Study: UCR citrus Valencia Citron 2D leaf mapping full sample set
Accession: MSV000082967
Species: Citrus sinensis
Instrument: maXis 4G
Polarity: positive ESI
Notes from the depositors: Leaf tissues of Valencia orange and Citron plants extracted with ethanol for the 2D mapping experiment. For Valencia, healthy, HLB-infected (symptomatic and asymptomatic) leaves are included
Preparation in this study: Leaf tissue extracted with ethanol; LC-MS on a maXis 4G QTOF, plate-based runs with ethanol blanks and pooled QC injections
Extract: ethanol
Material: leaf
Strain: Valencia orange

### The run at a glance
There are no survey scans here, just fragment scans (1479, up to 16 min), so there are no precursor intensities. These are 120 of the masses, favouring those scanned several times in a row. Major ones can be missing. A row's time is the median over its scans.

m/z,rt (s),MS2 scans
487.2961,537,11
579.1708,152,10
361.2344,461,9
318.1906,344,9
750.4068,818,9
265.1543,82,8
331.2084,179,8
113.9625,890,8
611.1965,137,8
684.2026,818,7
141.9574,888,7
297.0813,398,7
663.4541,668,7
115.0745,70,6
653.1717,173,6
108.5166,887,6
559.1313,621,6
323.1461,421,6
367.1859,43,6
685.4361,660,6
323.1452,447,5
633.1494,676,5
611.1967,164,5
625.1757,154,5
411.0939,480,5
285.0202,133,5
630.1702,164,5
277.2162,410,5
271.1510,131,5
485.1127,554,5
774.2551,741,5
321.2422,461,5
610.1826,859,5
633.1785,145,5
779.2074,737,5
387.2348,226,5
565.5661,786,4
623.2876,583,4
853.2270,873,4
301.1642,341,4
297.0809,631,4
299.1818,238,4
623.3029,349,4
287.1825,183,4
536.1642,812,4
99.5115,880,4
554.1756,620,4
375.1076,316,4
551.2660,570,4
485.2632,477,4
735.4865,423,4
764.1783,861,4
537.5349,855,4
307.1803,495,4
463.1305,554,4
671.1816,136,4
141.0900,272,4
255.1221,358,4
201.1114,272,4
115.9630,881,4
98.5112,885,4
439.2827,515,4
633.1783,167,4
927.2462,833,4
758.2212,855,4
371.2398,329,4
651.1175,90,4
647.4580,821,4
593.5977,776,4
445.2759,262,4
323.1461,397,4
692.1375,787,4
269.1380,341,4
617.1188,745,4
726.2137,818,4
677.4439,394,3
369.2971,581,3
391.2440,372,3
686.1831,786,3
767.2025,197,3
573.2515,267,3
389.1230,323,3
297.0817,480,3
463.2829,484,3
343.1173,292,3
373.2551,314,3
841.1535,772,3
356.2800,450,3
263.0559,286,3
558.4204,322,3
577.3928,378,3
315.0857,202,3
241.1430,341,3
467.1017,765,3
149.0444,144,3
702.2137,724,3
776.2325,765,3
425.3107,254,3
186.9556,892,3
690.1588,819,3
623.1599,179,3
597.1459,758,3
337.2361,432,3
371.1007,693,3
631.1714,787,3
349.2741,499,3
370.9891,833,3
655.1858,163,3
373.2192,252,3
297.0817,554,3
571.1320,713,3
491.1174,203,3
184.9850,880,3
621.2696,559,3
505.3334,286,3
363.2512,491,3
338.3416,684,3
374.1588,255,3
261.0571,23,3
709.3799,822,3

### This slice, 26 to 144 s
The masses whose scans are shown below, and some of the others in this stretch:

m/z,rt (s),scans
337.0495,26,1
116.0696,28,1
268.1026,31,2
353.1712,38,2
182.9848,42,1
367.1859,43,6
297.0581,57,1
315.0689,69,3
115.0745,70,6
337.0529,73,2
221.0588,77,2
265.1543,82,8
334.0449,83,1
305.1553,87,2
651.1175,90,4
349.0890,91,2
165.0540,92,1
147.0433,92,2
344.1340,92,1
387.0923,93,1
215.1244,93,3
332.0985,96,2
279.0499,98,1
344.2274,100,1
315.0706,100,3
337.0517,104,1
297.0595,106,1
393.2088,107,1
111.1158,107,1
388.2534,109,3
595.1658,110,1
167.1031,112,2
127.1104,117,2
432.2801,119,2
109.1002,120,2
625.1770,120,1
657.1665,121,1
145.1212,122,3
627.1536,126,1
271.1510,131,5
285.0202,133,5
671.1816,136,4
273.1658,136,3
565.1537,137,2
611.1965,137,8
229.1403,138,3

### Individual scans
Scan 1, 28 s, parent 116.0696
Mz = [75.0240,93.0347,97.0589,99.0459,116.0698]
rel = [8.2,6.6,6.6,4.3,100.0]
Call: The ion is C5H10NO2+. This scan alone may not settle the call.

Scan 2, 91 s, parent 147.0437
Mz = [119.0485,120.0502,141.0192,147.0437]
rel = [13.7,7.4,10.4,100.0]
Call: Ion formula probably C9H7O2+.

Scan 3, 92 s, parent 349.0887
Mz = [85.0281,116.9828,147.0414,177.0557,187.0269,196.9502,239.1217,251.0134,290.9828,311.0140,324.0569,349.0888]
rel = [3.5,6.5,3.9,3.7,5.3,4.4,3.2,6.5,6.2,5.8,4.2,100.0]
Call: Ion formula probably C15H18NaO8+. This scan alone may not settle the call.

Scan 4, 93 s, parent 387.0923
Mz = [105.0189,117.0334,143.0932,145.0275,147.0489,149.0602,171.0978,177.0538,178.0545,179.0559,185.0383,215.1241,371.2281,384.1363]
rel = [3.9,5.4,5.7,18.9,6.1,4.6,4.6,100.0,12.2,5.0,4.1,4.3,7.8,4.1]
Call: Likely formula C16H18O11 ([M+H]+, ion C16H19O11+). (p = 0.95).
Peak formulas, by exact mass:
- 177.0538: C10H9O3+
- 149.0602: C9H9O2+
- 145.0275: C9H5O2+
- 117.0334: C8H5O+

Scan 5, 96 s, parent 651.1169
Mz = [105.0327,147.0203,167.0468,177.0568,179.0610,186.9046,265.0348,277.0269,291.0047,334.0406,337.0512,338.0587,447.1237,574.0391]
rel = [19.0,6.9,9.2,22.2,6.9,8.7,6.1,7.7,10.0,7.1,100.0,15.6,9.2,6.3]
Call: Ion formula probably C26H28NaO18+. (p = 0.68).
Peak formulas, by exact mass:
- 265.0348: C12H9O7+
- 167.0468: C10H8NaO+
- 105.0327: C7H5O+

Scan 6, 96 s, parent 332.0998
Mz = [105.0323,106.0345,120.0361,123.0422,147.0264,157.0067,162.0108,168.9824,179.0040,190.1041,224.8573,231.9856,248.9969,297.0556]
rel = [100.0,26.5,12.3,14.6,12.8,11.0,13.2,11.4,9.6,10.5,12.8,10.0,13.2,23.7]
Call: Ion formula probably C13H18NO9+. This scan alone may not settle the call. Some main peaks are unassigned, so the spectrum may be mixed.

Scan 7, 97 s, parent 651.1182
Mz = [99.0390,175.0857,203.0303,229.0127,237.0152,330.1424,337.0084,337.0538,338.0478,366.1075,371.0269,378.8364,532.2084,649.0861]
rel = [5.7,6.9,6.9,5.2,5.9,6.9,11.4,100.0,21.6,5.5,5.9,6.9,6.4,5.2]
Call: Ion formula probably C26H28NaO18+. (p = 0.58).
Peak formulas, by exact mass:
- 203.0303: C9H8NaO4+

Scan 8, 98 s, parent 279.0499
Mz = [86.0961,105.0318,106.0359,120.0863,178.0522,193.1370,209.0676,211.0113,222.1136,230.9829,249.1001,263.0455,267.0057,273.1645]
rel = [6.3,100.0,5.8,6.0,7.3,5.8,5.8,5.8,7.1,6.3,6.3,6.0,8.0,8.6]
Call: Ion formula probably C13H11O7+. Some main peaks are unassigned, so the spectrum may be mixed.

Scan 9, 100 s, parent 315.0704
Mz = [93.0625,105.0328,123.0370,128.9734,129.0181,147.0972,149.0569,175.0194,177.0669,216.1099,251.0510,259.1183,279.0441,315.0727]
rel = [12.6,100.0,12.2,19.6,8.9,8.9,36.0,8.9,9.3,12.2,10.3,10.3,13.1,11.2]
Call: The ion is C13H15O9+. This scan alone may not settle the call. Some main peaks are unassigned, so the spectrum may be mixed.

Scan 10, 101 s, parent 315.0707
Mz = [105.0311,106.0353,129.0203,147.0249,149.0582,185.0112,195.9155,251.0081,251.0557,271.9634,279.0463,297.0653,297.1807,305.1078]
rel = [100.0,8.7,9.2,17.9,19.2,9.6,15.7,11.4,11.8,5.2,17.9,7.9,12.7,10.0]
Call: The ion is C13H15O9+. This scan alone may not settle the call. Some main peaks are unassigned, so the spectrum may be mixed.

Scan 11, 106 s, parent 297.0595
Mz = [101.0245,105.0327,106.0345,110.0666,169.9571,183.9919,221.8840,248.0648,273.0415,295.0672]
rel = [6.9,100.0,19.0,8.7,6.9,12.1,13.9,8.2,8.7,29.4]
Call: Likely formula C13H12O8 ([M+H]+, ion C13H13O8+). This scan alone may not settle the call. (p = 0.72).
Peak formulas, by exact mass:
- 105.0327: C7H5O+
Possible structures for C13H12O8 [M+H]+ (probability):
- 2-(2-benzoyloxy-2-oxoethyl)-2-hydroxybutanedioic acid, O=C(O)CC(O)(CC(=O)OC(=O)c1ccccc1)C(=O)O: 8%
- 2-benzoyloxypropane-1,2,3-tricarboxylic acid, O=C(O)CC(CC(=O)O)(OC(=O)c1ccccc1)C(=O)O: 5%
- none of these: 87%

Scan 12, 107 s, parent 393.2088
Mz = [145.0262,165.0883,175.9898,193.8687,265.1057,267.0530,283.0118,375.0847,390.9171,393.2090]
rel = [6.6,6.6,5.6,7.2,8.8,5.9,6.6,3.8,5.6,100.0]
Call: The ion is C16H34NaO9+. This ion alone may not settle the call.

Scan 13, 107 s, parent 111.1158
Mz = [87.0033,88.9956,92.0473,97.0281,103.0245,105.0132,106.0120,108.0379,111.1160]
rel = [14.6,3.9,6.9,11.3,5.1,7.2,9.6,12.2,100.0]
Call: Ion formula probably C8H15+. This scan alone may not settle the call.

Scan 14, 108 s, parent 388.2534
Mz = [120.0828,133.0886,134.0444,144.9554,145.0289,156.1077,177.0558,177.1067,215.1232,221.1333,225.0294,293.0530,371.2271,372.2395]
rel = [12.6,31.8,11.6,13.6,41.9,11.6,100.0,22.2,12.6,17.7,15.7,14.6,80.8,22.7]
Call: The ion is C16H38NO9+. This scan alone may not settle the call.

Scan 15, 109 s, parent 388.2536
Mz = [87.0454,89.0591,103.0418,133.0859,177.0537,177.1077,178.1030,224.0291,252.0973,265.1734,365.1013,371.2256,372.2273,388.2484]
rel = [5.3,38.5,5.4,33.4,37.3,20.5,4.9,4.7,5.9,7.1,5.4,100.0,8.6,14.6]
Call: Ion formula probably C16H38NO9+. This ion alone may not settle the call. (p = 0.71).
Peak formulas, by exact mass:
- 388.2484: C16H38NO9+ (precursor)
- 371.2256: C16H35O9+
- 177.0537: C10H9O3+
- 133.0859: C6H13O3+
- 89.0591: C4H9O2+

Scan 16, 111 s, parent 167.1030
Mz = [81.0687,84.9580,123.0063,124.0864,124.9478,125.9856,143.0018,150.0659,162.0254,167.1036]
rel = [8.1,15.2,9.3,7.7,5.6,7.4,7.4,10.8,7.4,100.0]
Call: Ion formula probably C8H16NaO2+. This ion alone may not settle the call.

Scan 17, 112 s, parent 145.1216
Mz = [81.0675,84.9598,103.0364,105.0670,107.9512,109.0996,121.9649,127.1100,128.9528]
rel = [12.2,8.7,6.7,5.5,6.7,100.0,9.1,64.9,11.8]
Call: Likely formula C8H16O2 ([M+H]+, ion C8H17O2+). This scan alone may not settle the call. (p = 0.90).
Peak formulas, by exact mass:
- 109.0996: C8H13+

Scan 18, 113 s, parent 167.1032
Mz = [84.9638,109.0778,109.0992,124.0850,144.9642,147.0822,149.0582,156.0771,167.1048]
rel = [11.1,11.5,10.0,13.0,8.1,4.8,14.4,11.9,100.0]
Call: Ion formula probably C8H16NaO2+. This ion alone may not settle the call.

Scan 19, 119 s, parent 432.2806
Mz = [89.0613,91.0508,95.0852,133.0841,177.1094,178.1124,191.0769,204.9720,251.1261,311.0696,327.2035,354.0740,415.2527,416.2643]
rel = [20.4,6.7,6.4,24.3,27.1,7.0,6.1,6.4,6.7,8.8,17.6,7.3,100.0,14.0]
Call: Ion formula probably C18H42NO10+. This ion alone may not settle the call. (p = 0.86).
Peak formulas, by exact mass:
- 415.2527: C18H39O10+
- 95.0852: C7H11+

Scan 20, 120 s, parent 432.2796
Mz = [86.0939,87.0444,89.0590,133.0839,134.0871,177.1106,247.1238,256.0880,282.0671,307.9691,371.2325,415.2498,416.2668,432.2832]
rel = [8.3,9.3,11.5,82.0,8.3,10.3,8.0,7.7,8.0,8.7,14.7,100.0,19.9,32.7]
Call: Ion formula probably C18H42NO10+. This ion alone may not settle the call. (p = 0.71).
Peak formulas, by exact mass:
- 432.2832: C18H42NO10+ (precursor)
- 415.2498: C18H39O10+
- 177.1106: C8H17O4+
- 89.0590: C4H9O2+
- 87.0444: C4H7O2+

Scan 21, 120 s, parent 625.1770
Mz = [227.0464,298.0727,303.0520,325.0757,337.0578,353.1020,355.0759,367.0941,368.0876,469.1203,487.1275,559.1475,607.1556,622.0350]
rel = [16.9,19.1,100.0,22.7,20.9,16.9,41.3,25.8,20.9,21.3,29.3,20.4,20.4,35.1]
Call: Ion formula probably C28H33O16+.

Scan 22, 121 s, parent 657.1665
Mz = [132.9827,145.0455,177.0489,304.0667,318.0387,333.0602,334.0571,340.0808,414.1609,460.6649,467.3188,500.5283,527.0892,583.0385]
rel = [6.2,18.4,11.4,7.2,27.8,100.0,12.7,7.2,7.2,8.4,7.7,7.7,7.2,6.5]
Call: Likely formula C28H32O18 ([M+H]+, ion C28H33O18+). (p = 0.80). Likely class: Flavonoids.
Peak formulas, by exact mass:
- 527.0892: C18H23O18+
- 333.0602: C16H13O8+

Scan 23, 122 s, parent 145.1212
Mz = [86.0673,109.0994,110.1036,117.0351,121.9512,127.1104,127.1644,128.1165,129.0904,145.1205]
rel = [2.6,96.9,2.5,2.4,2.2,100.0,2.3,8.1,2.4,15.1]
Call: Likely formula C8H16O2 ([M+H]+, ion C8H17O2+). This scan alone may not settle the call. (p = 0.88).
Peak formulas, by exact mass:
- 145.1205: C8H17O2+ (precursor)
- 127.1104: C8H15O+

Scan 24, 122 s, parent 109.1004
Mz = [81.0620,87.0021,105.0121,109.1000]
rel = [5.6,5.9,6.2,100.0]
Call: Ion formula probably C8H13+. This scan alone may not settle the call.

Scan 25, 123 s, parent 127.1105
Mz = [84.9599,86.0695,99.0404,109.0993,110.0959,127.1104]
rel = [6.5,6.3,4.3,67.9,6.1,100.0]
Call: Elutes with scan 17, and the two masses fit one molecule, C8H16O2, as [M+H]+ there and [M+H-H2O]+ here. The ion is then C8H15O+.

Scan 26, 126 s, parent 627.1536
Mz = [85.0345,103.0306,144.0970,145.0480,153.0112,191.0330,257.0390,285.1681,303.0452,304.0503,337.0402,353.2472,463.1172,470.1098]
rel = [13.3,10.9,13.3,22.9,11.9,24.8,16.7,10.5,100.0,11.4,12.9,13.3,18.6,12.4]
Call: Tentatively Quercetin-3,4'-O-di-beta-glucoside, O=c1c(OC2OC(CO)C(O)C(O)C2O)c(-c2ccc(OC3OC(CO)C(O)C(O)C3O)c(O)c2)oc2cc(O)cc(O)c12 or a related isomer (C27H30O17, [M+H]+). (p = 0.65). Likely class: Flavonoids.
Peak formulas, by exact mass:
- 337.0402: C11H13O12+
- 285.1681: C15H25O5+
- 191.0330: C10H7O4+
- 145.0480: C6H9O4+

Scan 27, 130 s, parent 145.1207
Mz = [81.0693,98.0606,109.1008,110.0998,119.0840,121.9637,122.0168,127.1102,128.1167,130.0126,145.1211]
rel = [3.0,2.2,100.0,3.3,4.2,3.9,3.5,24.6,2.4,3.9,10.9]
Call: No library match. Formula: undetermined. Mass differences fit H2O to 127.1102.

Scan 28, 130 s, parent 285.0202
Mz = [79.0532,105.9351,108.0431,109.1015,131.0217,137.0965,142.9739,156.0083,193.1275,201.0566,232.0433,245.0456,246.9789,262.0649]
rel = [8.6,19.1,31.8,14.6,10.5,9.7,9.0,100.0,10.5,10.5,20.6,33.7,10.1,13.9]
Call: [M+H]+ of C10H9ClN4O2S; best candidate, uncertain: Sulfaclozine, Nc1ccc(S(=O)(=O)Nc2cncc(Cl)n2)cc1.

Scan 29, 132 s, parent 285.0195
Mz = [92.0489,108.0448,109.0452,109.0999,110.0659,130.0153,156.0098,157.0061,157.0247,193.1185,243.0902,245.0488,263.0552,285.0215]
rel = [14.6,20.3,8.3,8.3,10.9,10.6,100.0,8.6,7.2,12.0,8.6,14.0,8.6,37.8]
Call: [M+H]+ of C10H9ClN4O2S; best candidate, uncertain: Sulfaclozine, Nc1ccc(S(=O)(=O)Nc2cncc(Cl)n2)cc1. (p = 0.52). Likely class: Benzene and substituted derivatives. This scan alone may not settle the call.
Peak formulas, by exact mass:
- 285.0215: C10H10ClN4O2S+ (precursor)
- 157.0061: C5H5N2O2S+
- 130.0153: C4H5ClN3+
- 108.0448: C6H6NO+
- 92.0489: C6H6N+
Possible structures for C10H9ClN4O2S [M+H]+ (probability):
- Sulfaclozine, Nc1ccc(S(=O)(=O)Nc2cncc(Cl)n2)cc1: 52%
- Sulfachloropyridazine, Nc1ccc(S(=O)(=O)Nc2ccc(Cl)nn2)cc1: 31%
- sulfachlorpyrazine, Nc1ccc(S(=O)(=O)Nc2cnc(Cl)cn2)cc1: 4%
- none of these: 13%

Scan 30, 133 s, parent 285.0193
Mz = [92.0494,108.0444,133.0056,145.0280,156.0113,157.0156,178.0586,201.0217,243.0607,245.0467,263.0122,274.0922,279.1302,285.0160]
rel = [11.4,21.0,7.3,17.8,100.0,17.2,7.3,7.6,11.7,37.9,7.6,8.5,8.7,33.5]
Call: [M+H]+ of C10H9ClN4O2S; best candidate, uncertain: Sulfaclozine, Nc1ccc(S(=O)(=O)Nc2cncc(Cl)n2)cc1. (p = 0.58). Likely class: Benzene and substituted derivatives.
Peak formulas, by exact mass:
- 201.0217: C9H5N4S+
- 156.0113: C6H6NO2S+
- 108.0444: C6H6NO+
- 92.0494: C6H6N+
Possible structures for C10H9ClN4O2S [M+H]+ (probability):
- Sulfaclozine, Nc1ccc(S(=O)(=O)Nc2cncc(Cl)n2)cc1: 58%
- Sulfachloropyridazine, Nc1ccc(S(=O)(=O)Nc2ccc(Cl)nn2)cc1: 34%
- none of these: 8%

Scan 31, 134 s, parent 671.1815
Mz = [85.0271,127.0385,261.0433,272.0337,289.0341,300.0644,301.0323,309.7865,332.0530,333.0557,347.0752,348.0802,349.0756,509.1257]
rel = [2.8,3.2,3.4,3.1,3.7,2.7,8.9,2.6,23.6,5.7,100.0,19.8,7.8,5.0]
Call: Likely formula C29H34O18 ([M+H]+, ion C29H35O18+). (p = 0.94). Likely class: Flavonoids.
Peak formulas, by exact mass:
- 509.1257: C23H25O13+
- 349.0756: C13H17O11+
- 347.0752: C17H15O8+
- 301.0323: C15H9O7+
Possible structures for C29H34O18 [M+H]+ (probability):
- COc1cc(-c2oc3cc(O)c(OC)c(O)c3c(=O)c2OC2OC(COC3OC(CO)C(O)C(O)C3O)C(O)C(O)C2O)ccc1O: 8%
- Limocitrin 3-O-sophoroside, COc1cc(-c2oc3c(OC)c(O)cc(O)c3c(=O)c2OC2OC(CO)C(O)C(O)C2OC2OC(CO)C(O)C(O)C2O)ccc1O: 3%
- COc1cc(-c2oc3c(OC)c(O)cc(O)c3c(=O)c2OC2OC(COC3OC(CO)C(O)C(O)C3O)C(O)C(O)C2O)ccc1O (in silico): 3%
- none of these: 86%

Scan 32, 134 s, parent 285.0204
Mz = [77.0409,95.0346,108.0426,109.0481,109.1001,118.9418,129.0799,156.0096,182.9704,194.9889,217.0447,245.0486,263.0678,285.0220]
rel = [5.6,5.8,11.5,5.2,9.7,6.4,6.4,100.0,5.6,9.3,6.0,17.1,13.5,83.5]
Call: [M+H]+ of C10H9ClN4O2S; best candidate, uncertain: Sulfaclozine, Nc1ccc(S(=O)(=O)Nc2cncc(Cl)n2)cc1. (p = 0.58). Likely class: Benzene and substituted derivatives.
Possible structures for C10H9ClN4O2S [M+H]+ (probability):
- Sulfaclozine, Nc1ccc(S(=O)(=O)Nc2cncc(Cl)n2)cc1: 58%
- Sulfachloropyridazine, Nc1ccc(S(=O)(=O)Nc2ccc(Cl)nn2)cc1: 34%
- none of these: 8%

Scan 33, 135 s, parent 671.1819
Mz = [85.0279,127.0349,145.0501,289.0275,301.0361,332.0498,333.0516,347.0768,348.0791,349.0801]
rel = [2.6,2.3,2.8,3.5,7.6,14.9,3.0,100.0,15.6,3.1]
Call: Likely formula C29H34O18 ([M+H]+, ion C29H35O18+). (p = 0.97). Likely class: Flavonoids.
Peak formulas, by exact mass:
- 347.0768: C17H15O8+
Possible structures for C29H34O18 [M+H]+ (probability):
- COc1cc(-c2oc3cc(O)c(OC)c(O)c3c(=O)c2OC2OC(COC3OC(CO)C(O)C(O)C3O)C(O)C(O)C2O)ccc1O: 8%
- Limocitrin 3-O-sophoroside, COc1cc(-c2oc3c(OC)c(O)cc(O)c3c(=O)c2OC2OC(CO)C(O)C(O)C2OC2OC(CO)C(O)C(O)C2O)ccc1O: 3%
- COc1cc(-c2oc3c(OC)c(O)cc(O)c3c(=O)c2OC2OC(COC3OC(CO)C(O)C(O)C3O)C(O)C(O)C2O)ccc1O (in silico): 3%
- none of these: 86%

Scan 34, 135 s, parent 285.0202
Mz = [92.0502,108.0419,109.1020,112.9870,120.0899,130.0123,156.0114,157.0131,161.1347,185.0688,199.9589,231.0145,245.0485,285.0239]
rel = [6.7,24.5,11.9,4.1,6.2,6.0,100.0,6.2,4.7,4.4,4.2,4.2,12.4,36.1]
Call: [M+H]+ of C10H9ClN4O2S; best candidate, uncertain: Sulfaclozine, Nc1ccc(S(=O)(=O)Nc2cncc(Cl)n2)cc1. (p = 0.58). Likely class: Benzene and substituted derivatives.
Peak formulas, by exact mass:
- 156.0114: C6H6NO2S+
- 92.0502: C6H6N+
Possible structures for C10H9ClN4O2S [M+H]+ (probability):
- Sulfaclozine, Nc1ccc(S(=O)(=O)Nc2cncc(Cl)n2)cc1: 58%
- Sulfachloropyridazine, Nc1ccc(S(=O)(=O)Nc2ccc(Cl)nn2)cc1: 36%
- none of these: 6%

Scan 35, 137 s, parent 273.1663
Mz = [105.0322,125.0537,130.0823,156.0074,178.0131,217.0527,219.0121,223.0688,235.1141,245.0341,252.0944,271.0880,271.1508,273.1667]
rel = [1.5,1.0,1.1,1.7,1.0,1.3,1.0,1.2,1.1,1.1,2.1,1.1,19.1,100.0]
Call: The ion is C12H26NaO5+. This ion alone may not settle the call.

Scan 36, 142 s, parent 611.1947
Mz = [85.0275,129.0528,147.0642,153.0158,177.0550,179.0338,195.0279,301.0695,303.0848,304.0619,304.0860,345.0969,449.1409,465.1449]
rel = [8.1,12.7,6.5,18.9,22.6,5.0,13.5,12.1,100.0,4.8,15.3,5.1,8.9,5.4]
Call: Neohesperidin, COc1ccc(C2CC(=O)c3c(O)cc(OC4OC(CO)C(O)C(O)C4OC4OC(C)C(O)C(O)C4O)cc3O2)cc1O or a close isomer (C28H34O15, [M+H]+). (p = 0.95). Likely class: Flavonoids.
Peak formulas, by exact mass:
- 449.1409: C22H25O10+
- 345.0969: C18H17O7+
- 303.0848: C16H15O6+
- 301.0695: C16H13O6+
- 195.0279: C9H7O5+
- 179.0338: C9H7O4+
- 177.0550: C10H9O3+
- 147.0642: C6H11O4+
- 85.0275: C4H5O2+

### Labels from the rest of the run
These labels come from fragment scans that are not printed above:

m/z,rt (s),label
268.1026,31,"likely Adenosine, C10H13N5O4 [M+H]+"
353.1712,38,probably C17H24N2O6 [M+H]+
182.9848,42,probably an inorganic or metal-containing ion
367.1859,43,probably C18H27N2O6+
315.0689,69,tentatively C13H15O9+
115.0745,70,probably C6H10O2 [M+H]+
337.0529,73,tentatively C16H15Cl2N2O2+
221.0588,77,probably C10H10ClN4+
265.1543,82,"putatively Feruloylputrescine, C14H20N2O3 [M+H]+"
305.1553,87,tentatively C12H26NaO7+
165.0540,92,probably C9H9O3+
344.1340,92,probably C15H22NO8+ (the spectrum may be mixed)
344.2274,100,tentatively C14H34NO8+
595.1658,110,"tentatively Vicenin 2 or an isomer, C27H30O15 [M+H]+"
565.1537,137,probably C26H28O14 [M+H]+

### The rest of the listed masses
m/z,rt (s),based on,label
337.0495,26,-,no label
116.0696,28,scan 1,probably C5H10NO2+
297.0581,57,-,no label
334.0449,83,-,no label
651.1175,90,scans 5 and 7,tentatively C26H28NaO18+
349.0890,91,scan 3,tentatively C15H18NaO8+
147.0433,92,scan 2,tentatively C9H7O2+
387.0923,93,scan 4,probably C16H18O11 [M+H]+
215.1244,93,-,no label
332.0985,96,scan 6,tentatively C13H18NO9+ (the spectrum may be mixed)
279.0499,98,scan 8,tentatively C13H11O7+ (the spectrum may be mixed)
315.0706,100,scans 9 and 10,probably C13H15O9+ (the spectrum may be mixed)
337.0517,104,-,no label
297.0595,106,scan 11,probably C13H12O8 [M+H]+
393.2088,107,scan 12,probably C16H34NaO9+
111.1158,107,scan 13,tentatively C8H15+
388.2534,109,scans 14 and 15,probably C16H38NO9+
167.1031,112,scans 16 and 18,tentatively C8H16NaO2+
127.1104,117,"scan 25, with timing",probably [M+H-H2O]+ of the molecule that gives 145.1212 (C8H16O2)
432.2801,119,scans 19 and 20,tentatively C18H42NO10+
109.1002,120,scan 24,tentatively C8H13+
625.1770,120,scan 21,tentatively C28H33O16+
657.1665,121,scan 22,probably C28H32O18 [M+H]+
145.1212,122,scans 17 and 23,probably C8H16O2 [M+H]+
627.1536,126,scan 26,"tentatively Quercetin-3,4'-O-di-beta-glucoside or an isomer, C27H30O17 [M+H]+"
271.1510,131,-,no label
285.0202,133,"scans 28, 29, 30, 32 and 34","tentatively Sulfaclozine, C10H9ClN4O2S [M+H]+, often an added standard"
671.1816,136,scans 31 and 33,probably C29H34O18 [M+H]+
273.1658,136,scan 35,probably C12H26NaO5+
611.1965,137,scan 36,"Neohesperidin or an isomer, C28H34O15 [M+H]+"
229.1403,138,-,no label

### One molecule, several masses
- At 122 s, 2 masses probably come from one molecule, C8H16O2: 145.1212 [M+H]+ and 127.1104 [M+H-H2O]+.